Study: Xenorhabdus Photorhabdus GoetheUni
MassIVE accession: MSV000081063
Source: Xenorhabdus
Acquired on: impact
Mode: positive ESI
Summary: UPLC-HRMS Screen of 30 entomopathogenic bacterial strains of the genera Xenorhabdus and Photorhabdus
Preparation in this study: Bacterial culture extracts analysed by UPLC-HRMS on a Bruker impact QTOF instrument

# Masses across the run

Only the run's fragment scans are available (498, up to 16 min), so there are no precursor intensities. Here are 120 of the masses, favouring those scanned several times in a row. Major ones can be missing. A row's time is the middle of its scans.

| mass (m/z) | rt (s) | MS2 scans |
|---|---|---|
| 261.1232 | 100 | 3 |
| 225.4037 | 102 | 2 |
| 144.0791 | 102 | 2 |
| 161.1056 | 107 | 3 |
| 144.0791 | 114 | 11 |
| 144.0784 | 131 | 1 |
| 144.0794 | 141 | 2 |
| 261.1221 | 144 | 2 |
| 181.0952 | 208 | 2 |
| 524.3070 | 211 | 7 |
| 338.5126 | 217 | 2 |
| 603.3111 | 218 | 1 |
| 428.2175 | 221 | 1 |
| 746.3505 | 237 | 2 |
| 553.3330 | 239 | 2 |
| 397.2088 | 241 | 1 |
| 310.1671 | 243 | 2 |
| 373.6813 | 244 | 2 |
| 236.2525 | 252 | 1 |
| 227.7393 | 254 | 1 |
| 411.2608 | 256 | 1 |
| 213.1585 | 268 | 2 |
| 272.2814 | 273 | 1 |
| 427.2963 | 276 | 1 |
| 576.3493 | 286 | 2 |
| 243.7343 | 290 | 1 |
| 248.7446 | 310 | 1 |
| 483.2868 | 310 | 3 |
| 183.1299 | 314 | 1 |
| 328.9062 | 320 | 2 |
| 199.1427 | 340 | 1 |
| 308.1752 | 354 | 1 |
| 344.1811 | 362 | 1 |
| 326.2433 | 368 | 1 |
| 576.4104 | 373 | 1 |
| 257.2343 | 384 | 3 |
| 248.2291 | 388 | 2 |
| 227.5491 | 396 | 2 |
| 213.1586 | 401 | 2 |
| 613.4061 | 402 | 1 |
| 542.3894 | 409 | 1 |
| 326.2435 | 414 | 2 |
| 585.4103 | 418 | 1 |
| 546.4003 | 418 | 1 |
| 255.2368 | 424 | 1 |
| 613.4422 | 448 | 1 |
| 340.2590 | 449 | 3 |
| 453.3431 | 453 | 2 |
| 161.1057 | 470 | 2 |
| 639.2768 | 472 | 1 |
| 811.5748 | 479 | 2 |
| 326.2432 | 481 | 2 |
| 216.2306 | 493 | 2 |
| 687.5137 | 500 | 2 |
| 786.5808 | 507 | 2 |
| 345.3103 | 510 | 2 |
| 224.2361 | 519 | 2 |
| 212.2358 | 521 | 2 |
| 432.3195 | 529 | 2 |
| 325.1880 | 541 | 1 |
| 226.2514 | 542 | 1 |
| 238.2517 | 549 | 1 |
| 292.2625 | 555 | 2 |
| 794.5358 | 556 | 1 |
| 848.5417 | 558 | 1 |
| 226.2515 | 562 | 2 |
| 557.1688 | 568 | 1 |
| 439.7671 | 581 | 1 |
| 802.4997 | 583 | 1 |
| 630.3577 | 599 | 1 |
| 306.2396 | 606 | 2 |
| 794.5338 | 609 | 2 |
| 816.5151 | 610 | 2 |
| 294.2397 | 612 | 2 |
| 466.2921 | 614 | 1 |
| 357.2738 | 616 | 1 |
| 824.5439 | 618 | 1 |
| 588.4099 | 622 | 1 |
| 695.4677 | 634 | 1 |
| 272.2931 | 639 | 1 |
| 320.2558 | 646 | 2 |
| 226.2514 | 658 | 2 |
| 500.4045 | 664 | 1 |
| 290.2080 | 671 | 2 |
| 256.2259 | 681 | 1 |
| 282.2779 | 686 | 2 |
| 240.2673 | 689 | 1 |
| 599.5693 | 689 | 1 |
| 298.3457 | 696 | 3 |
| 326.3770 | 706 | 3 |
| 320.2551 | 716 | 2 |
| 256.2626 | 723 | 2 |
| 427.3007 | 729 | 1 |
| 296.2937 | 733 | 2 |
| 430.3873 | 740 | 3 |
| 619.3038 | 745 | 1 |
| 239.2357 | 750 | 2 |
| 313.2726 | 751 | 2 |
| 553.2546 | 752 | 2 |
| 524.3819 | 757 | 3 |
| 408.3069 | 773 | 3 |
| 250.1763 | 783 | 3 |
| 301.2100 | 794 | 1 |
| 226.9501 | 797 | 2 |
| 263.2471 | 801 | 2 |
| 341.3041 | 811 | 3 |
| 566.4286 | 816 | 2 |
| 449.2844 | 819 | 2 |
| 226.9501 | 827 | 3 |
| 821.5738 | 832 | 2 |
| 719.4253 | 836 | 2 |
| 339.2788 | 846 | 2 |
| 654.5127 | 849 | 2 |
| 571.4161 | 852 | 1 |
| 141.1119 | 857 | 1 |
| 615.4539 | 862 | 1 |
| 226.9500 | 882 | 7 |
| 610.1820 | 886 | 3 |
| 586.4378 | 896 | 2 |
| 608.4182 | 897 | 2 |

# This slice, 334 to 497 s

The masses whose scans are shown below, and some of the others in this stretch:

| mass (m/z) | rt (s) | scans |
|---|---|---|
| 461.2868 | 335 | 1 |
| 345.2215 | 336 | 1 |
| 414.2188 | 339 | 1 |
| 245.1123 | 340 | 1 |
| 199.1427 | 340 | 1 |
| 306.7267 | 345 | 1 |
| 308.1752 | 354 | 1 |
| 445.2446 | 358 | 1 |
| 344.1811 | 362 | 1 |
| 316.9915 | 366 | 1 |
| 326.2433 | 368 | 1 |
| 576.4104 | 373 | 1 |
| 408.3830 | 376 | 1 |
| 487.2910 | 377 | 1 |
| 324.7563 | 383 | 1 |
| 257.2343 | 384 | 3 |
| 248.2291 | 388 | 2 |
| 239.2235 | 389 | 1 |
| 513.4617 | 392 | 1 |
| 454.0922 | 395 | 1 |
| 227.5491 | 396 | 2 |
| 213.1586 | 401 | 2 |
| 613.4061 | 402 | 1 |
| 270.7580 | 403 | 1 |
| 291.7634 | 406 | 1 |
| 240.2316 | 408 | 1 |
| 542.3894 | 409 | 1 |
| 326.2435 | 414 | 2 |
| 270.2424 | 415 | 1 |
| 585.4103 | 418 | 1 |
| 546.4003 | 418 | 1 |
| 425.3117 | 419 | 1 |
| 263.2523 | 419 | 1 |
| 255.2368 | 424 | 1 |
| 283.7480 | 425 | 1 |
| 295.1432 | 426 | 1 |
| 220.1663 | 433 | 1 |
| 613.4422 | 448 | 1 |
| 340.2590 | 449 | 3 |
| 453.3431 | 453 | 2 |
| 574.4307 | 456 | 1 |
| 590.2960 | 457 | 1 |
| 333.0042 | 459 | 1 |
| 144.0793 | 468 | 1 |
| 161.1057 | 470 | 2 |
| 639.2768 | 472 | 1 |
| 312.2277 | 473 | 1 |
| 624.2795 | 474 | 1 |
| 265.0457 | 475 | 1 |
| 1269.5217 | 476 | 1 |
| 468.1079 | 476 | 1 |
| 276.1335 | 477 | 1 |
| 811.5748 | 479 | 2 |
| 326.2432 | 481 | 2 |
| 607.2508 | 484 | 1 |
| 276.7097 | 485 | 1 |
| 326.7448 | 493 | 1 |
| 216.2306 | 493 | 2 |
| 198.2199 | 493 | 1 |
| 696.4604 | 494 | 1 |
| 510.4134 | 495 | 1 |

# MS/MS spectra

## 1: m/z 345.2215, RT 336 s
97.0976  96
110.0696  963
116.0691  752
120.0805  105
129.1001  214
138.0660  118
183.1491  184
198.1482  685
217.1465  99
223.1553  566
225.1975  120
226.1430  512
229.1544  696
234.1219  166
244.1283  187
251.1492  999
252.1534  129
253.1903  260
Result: Small ions: 116.0691 C5H10NO2+.

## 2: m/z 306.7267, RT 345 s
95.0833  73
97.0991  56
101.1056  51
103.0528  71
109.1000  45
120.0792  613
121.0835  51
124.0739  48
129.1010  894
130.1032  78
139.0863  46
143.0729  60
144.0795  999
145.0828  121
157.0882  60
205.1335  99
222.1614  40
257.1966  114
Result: Small ions: 101.1056 C5H13N2+, 97.0991 C7H13+.

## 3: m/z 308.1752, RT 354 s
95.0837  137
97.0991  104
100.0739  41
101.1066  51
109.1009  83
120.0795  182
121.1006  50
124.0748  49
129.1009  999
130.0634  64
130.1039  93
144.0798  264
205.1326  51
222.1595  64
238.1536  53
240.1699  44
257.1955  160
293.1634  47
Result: Likely formula C19H21N3O ([M+H]+, ion C19H22N3O+). A better scan would help confirm this. Confidence 0.81.
Peak formulas, by exact mass: 240.1699 C17H22N+ loss of C2N2O; 205.1326 C12H17N2O+ loss of C7H5N; 144.0798 C10H10N+ loss of C9H12N2O; 130.0634 C9H8N+ loss of C10H14N2O; 129.1009 C6H13N2O+ loss of C13H9N; 124.0748 C7H10NO+ loss of C12H12N2; 121.1006 C9H13+ loss of C10H9N3O; 120.0795 C8H10N+ loss of C11H12N2O; 109.1009 C8H13+ loss of C11H9N3O; 101.1066 C5H13N2+; 100.0739 C5H10NO+; 97.0991 C7H13+; 95.0837 C7H11+
Ranked candidates for C19H21N3O [M+H]+: 0.15 2-amino-N-[2-(1H-indol-3-yl)ethyl]-3-phenylpropanamide, NC(Cc1ccccc1)C(=O)NCCc1c[nH]c2ccccc12 (in silico); 0.85 something else

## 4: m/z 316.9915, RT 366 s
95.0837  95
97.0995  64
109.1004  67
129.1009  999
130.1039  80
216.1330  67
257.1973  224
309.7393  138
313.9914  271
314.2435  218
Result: Small ions: 109.1004 C8H13+, 97.0995 C7H13+.

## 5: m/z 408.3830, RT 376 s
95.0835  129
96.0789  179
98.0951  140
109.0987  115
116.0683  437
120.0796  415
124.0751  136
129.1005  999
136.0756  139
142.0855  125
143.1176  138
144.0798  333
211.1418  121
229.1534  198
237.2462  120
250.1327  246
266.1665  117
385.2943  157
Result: Small ions: 144.0798 C10H10N+, 116.0683 C5H10NO2+, 98.0951 C6H12N+.

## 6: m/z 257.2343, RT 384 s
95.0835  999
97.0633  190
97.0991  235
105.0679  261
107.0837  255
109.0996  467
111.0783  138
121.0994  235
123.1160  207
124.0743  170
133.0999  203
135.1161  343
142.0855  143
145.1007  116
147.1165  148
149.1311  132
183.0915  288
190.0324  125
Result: Unassigned.

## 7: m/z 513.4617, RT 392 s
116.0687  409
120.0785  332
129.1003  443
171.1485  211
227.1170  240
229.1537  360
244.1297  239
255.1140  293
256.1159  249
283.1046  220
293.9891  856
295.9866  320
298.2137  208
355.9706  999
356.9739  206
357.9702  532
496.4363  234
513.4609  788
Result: Small ions: 116.0687 C5H10NO2+.

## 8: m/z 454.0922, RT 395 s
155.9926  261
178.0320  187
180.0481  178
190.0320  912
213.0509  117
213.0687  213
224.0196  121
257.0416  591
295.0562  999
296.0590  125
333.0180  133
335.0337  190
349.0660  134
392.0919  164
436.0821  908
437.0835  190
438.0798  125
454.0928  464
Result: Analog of Photoxenobactin D (CC1(C(N)=O)CSC(CC(O)C2CSC(C3CSC(c4ccccc4O)=N3)N2)=N1); mass difference +0.9840, +O -HN. Ion C19H24N3O4S3+, neutral C19H23N3O4S3. Reads as NH replaced by O (such as amide to acid). The link is tentative.
Peak formulas, by exact mass: 454.0928 C19H24N3O4S3+ precursor; 436.0821 C19H22N3O3S3+ loss of H2O; 180.0481 C6H14NOS2+; 155.9926 C6H6NS2+

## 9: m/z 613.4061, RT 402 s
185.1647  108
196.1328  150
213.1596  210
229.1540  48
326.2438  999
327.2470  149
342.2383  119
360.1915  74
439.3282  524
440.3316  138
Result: Best ion formula, uncertain: C33H53N6O5+. Confidence 0.58.
Peak formulas, by exact mass: 360.1915 C19H26N3O4+; 196.1328 C11H18NO2+; 185.1647 C10H21N2O+
Ranked candidates for C33H52N6O5 [M+H]+: 0.12 CNC(C(=O)NC(C(=O)N(C)C(C(=O)N(C)C(C(=O)NCC(=O)c1c[nH]c2ccccc12)C(C)C)C(C)C)C(C)C)C(C)C (in silico); 0.88 something else

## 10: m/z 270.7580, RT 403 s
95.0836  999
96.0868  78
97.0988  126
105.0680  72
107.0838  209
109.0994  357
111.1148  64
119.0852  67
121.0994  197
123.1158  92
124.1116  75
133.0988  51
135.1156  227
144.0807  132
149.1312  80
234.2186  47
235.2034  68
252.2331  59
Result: Unknown.

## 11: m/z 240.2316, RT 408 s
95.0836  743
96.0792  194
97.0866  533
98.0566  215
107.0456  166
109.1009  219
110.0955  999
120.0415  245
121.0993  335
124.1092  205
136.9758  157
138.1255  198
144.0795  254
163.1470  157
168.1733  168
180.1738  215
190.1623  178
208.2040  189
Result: Best ion formula, uncertain: C15H30NO+. Confidence 0.60.
Peak formulas, by exact mass: 208.2040 C14H26N+ loss of CH4O; 180.1738 C12H22N+ loss of C3H8O; 168.1733 C11H22N+ loss of C4H8O; 163.1470 C12H19+; 138.1255 C9H16N+ loss of C6H14O; 124.1092 C8H14N+ loss of C7H16O; 121.0993 C9H13+; 110.0955 C7H12N+ loss of C8H18O; 109.1009 C8H13+ loss of C7H17NO; 96.0792 C6H10N+ loss of C9H20O; 95.0836 C7H11+ loss of C8H19NO

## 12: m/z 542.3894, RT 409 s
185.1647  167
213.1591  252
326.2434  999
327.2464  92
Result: Likely formula C27H51N5O6 ([M+H]+, ion C27H52N5O6+). A better scan would help confirm this. Confidence 0.87.
Peak formulas, by exact mass: 326.2434 C17H32N3O3+; 185.1647 C10H21N2O+

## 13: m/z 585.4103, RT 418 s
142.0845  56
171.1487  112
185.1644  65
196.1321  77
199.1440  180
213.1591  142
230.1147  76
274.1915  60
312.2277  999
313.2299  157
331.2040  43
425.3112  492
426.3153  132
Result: Likely formula C32H52N6O4 ([M+H]+, ion C32H53N6O4+). Confidence 0.94. Class: Carboxylic acids and derivatives.
Peak formulas, by exact mass: 331.2040 C13H27N6O4+; 274.1915 C16H24N3O+; 230.1147 C14H16NO2+; 196.1321 C11H18NO2+; 185.1644 C10H21N2O+; 171.1487 C9H19N2O+; 142.0845 C7H12NO2+
Ranked candidates for C32H52N6O4 [M+H]+: 0.13 Rhabdopeptide 7, CNC(C(=O)NC(C(=O)NC(C(=O)N(C)C(C(=O)NCCc1c[nH]c2ccccc12)C(C)C)C(C)C)C(C)C)C(C)C; 0.87 something else

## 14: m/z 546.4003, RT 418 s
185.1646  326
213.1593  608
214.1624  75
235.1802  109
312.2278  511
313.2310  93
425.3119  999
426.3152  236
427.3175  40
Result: Likely formula C30H51N5O4 ([M+H]+, ion C30H52N5O4+). Confidence 0.99. Class: Carboxylic acids and derivatives.
Peak formulas, by exact mass: 235.1802 C14H23N2O+; 185.1646 C10H21N2O+

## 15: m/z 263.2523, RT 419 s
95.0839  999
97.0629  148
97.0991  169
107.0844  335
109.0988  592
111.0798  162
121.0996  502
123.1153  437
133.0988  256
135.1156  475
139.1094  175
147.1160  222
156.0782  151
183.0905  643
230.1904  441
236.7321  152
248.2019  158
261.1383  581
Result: Unknown.

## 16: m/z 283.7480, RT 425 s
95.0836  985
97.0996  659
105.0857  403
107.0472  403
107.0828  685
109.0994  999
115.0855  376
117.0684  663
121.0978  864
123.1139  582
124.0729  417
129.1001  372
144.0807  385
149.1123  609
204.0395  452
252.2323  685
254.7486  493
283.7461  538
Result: Unknown.

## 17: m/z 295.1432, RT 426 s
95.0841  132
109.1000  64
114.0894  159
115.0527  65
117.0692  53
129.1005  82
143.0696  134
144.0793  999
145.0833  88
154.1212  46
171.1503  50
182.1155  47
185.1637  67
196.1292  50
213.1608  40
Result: Likely formula C18H18N2O2 ([M+H]+, ion C18H19N2O2+). A better scan would help confirm this. Confidence 0.80.
Peak formulas, by exact mass: 144.0793 C10H10N+ loss of C8H9NO2; 129.1005 C6H13N2O+ loss of C12H6O; 117.0692 C9H9+ loss of C9H10N2O2; 115.0527 C9H7+ loss of C9H12N2O2; 114.0894 C6H12NO+ loss of C12H7NO; 109.1000 C8H13+ loss of C10H6N2O2; 95.0841 C7H11+
Ranked candidates for C18H18N2O2 [M+H]+: 0.13 O=C(Cc1ccccc1O)NCCc1c[nH]c2ccccc12 (in silico); 0.87 something else

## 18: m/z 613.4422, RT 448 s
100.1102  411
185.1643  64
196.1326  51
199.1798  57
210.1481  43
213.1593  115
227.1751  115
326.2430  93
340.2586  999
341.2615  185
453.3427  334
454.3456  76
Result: Likely formula C34H56N6O4 ([M+H]+, ion C34H57N6O4+). Confidence 0.99. Class: Carboxylic acids and derivatives.
Peak formulas, by exact mass: 210.1481 C12H20NO2+; 199.1798 C11H23N2O+; 196.1326 C11H18NO2+; 185.1643 C10H21N2O+; 100.1102 C6H14N+
Ranked candidates for C34H56N6O4 [M+H]+: 0.15 CC(C)C(NC(=O)C(C(C)C)N(C)C)C(=O)N(C)C(C(=O)N(C)C(C(=O)NCCc1c[nH]c2ccccc12)C(C)C)C(C)C (in silico); 0.85 something else

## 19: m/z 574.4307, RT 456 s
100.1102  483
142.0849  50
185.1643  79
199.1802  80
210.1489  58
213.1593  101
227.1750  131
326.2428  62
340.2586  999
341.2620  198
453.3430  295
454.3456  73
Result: Likely formula C32H55N5O4 ([M+H]+, ion C32H56N5O4+). Confidence 0.98. Class: Carboxylic acids and derivatives.
Peak formulas, by exact mass: 210.1489 C12H20NO2+; 199.1802 C11H23N2O+; 185.1643 C10H21N2O+; 142.0849 C7H12NO2+; 100.1102 C6H14N+
Ranked candidates for C32H55N5O4 [M+H]+: 0.13 CC(C)C(NC(=O)C(C(C)C)N(C)C)C(=O)N(C)C(C(=O)N(C)C(C(=O)NCCc1ccccc1)C(C)C)C(C)C (in silico); 0.12 Rhabdopeptide 2, CNC(C(=O)N(C)C(CC(C)C)C(=O)NC(C(=O)N(C)C(C(=O)NCCc1ccccc1)C(C)C)C(C)C)C(C)C; 0.10 Rhabdopeptide 1, CNC(CC(C)C)C(=O)N(C)C(C(=O)NC(C(=O)N(C)C(C(=O)NCCc1ccccc1)C(C)C)C(C)C)C(C)C; 0.08 CNC(CC(C)C)C(=O)NC(C(=O)N(C)C(C(=O)N(C)C(C(=O)NCCc1ccccc1)C(C)C)C(C)C)C(C)C; 0.57 something else

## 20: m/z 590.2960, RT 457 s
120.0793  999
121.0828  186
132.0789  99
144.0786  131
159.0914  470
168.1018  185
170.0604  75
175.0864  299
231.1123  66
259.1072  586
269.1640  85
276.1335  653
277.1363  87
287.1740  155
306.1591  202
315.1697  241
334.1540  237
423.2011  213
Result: Likely formula C32H39N5O6 ([M+H]+, ion C32H40N5O6+). Confidence 0.92.
Peak formulas, by exact mass: 269.1640 C17H21N2O+; 175.0864 C10H11N2O+; 168.1018 C9H14NO2+; 159.0914 C10H11N2+; 144.0786 C10H10N+; 132.0789 C9H10N+; 120.0793 C8H10N+

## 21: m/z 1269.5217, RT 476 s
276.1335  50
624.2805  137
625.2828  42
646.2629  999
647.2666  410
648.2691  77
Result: Ion formula C70H74N10NaO12+; adduct and structure open. Another ion of the same compound would help confirm this. Much of the strong signal is not assigned to this ion.

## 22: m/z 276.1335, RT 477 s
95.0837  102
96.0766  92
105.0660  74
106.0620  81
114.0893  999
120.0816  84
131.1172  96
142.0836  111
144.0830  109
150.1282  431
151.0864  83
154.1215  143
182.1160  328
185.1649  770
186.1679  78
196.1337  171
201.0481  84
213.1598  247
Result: Best ion formula, uncertain: C14H18N3O3+. The call may need more than this one scan.

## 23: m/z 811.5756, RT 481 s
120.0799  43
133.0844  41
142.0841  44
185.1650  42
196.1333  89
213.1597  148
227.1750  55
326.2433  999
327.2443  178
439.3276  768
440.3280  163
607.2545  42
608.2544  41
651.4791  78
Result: Likely formula C44H74N8O6 ([M+H]+, ion C44H75N8O6+). Confidence 0.91. Class: Carboxylic acids and derivatives.
Peak formulas, by exact mass: 196.1333 C11H18NO2+; 142.0841 C7H12NO2+; 120.0799 C8H10N+
Ranked candidates for C44H74N8O6 [M+H]+: 0.35 CNC(C(=O)NC(C(=O)N(C)C(C(=O)N(C)C(C(=O)N(C)C(C(=O)NC(C(=O)NCCc1c[nH]c2ccccc12)C(C)C)C(C)C)C(C)C)C(C)C)C(C)C)C(C)C; 0.65 something else

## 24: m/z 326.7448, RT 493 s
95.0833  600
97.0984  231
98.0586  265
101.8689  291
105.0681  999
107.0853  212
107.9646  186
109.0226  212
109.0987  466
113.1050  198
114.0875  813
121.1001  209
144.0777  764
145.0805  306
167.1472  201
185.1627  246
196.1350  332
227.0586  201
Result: Small ions: 113.1050 C6H13N2+, 107.0853 C8H11+, 97.0984 C7H13+.

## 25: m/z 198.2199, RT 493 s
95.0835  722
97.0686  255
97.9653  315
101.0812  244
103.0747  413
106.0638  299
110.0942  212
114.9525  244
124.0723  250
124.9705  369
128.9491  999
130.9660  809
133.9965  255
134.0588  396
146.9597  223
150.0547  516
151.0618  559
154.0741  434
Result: Best ion formula, uncertain: C13H28N+. A better scan would help confirm this. Much of the strong signal is not assigned to this ion.

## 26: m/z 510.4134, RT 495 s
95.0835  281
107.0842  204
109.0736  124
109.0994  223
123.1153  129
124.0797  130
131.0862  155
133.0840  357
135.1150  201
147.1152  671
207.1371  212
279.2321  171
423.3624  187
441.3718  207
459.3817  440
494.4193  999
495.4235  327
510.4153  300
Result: Best ion formula, uncertain: C30H56NO5+.

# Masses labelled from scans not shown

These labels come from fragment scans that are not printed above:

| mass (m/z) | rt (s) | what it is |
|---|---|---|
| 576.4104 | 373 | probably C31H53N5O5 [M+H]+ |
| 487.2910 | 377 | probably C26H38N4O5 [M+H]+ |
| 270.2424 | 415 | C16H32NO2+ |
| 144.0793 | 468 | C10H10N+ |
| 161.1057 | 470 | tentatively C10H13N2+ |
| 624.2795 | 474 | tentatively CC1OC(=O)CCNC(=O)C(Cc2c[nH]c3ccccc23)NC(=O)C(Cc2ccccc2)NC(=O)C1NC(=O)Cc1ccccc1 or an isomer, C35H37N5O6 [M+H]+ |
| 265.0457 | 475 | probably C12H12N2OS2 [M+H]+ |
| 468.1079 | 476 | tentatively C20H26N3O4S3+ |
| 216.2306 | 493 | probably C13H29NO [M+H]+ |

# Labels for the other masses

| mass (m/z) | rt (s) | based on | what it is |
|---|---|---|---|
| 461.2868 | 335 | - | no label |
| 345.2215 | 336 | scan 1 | no label |
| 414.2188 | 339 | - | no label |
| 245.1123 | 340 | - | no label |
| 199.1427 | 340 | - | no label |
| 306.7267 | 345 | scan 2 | no label |
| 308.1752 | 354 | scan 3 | probably C19H21N3O [M+H]+ |
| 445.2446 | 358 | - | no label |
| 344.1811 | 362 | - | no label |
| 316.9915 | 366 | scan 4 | no label |
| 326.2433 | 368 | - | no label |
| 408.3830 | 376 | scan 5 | no label |
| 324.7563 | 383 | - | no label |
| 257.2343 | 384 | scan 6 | no label |
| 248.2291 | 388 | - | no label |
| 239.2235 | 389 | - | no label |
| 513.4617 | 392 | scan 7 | no label |
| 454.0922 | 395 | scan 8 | C19H24N3O4S3+ |
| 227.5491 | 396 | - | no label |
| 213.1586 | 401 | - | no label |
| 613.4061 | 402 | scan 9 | tentatively C33H53N6O5+ |
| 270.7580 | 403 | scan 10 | no label |
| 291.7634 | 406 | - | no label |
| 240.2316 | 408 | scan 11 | tentatively C15H30NO+ |
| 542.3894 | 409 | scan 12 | probably C27H51N5O6 [M+H]+ |
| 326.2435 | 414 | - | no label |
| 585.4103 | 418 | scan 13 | probably C32H52N6O4 [M+H]+ |
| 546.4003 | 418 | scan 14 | probably C30H51N5O4 [M+H]+ |
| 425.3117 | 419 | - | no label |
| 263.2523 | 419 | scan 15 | no label |
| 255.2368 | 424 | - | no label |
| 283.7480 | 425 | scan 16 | no label |
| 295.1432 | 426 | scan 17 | probably C18H18N2O2 [M+H]+ |
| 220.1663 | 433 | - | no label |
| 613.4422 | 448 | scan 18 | probably C34H56N6O4 [M+H]+ |
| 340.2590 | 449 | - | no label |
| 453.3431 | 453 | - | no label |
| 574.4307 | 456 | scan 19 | probably C32H55N5O4 [M+H]+ |
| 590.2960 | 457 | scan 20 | probably C32H39N5O6 [M+H]+ |
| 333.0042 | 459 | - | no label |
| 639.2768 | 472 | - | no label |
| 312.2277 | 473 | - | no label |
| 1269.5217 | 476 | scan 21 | probably C70H74N10NaO12+ (the spectrum may be mixed) |
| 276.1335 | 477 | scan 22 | tentatively C14H18N3O3+ |
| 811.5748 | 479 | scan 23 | probably C44H74N8O6 [M+H]+ |
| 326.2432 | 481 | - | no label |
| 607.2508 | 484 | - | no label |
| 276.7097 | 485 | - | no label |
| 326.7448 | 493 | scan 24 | no label |
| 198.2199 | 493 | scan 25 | tentatively C13H28N+ (the spectrum may be mixed) |
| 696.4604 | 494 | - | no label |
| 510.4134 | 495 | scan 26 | tentatively C30H56NO5+ |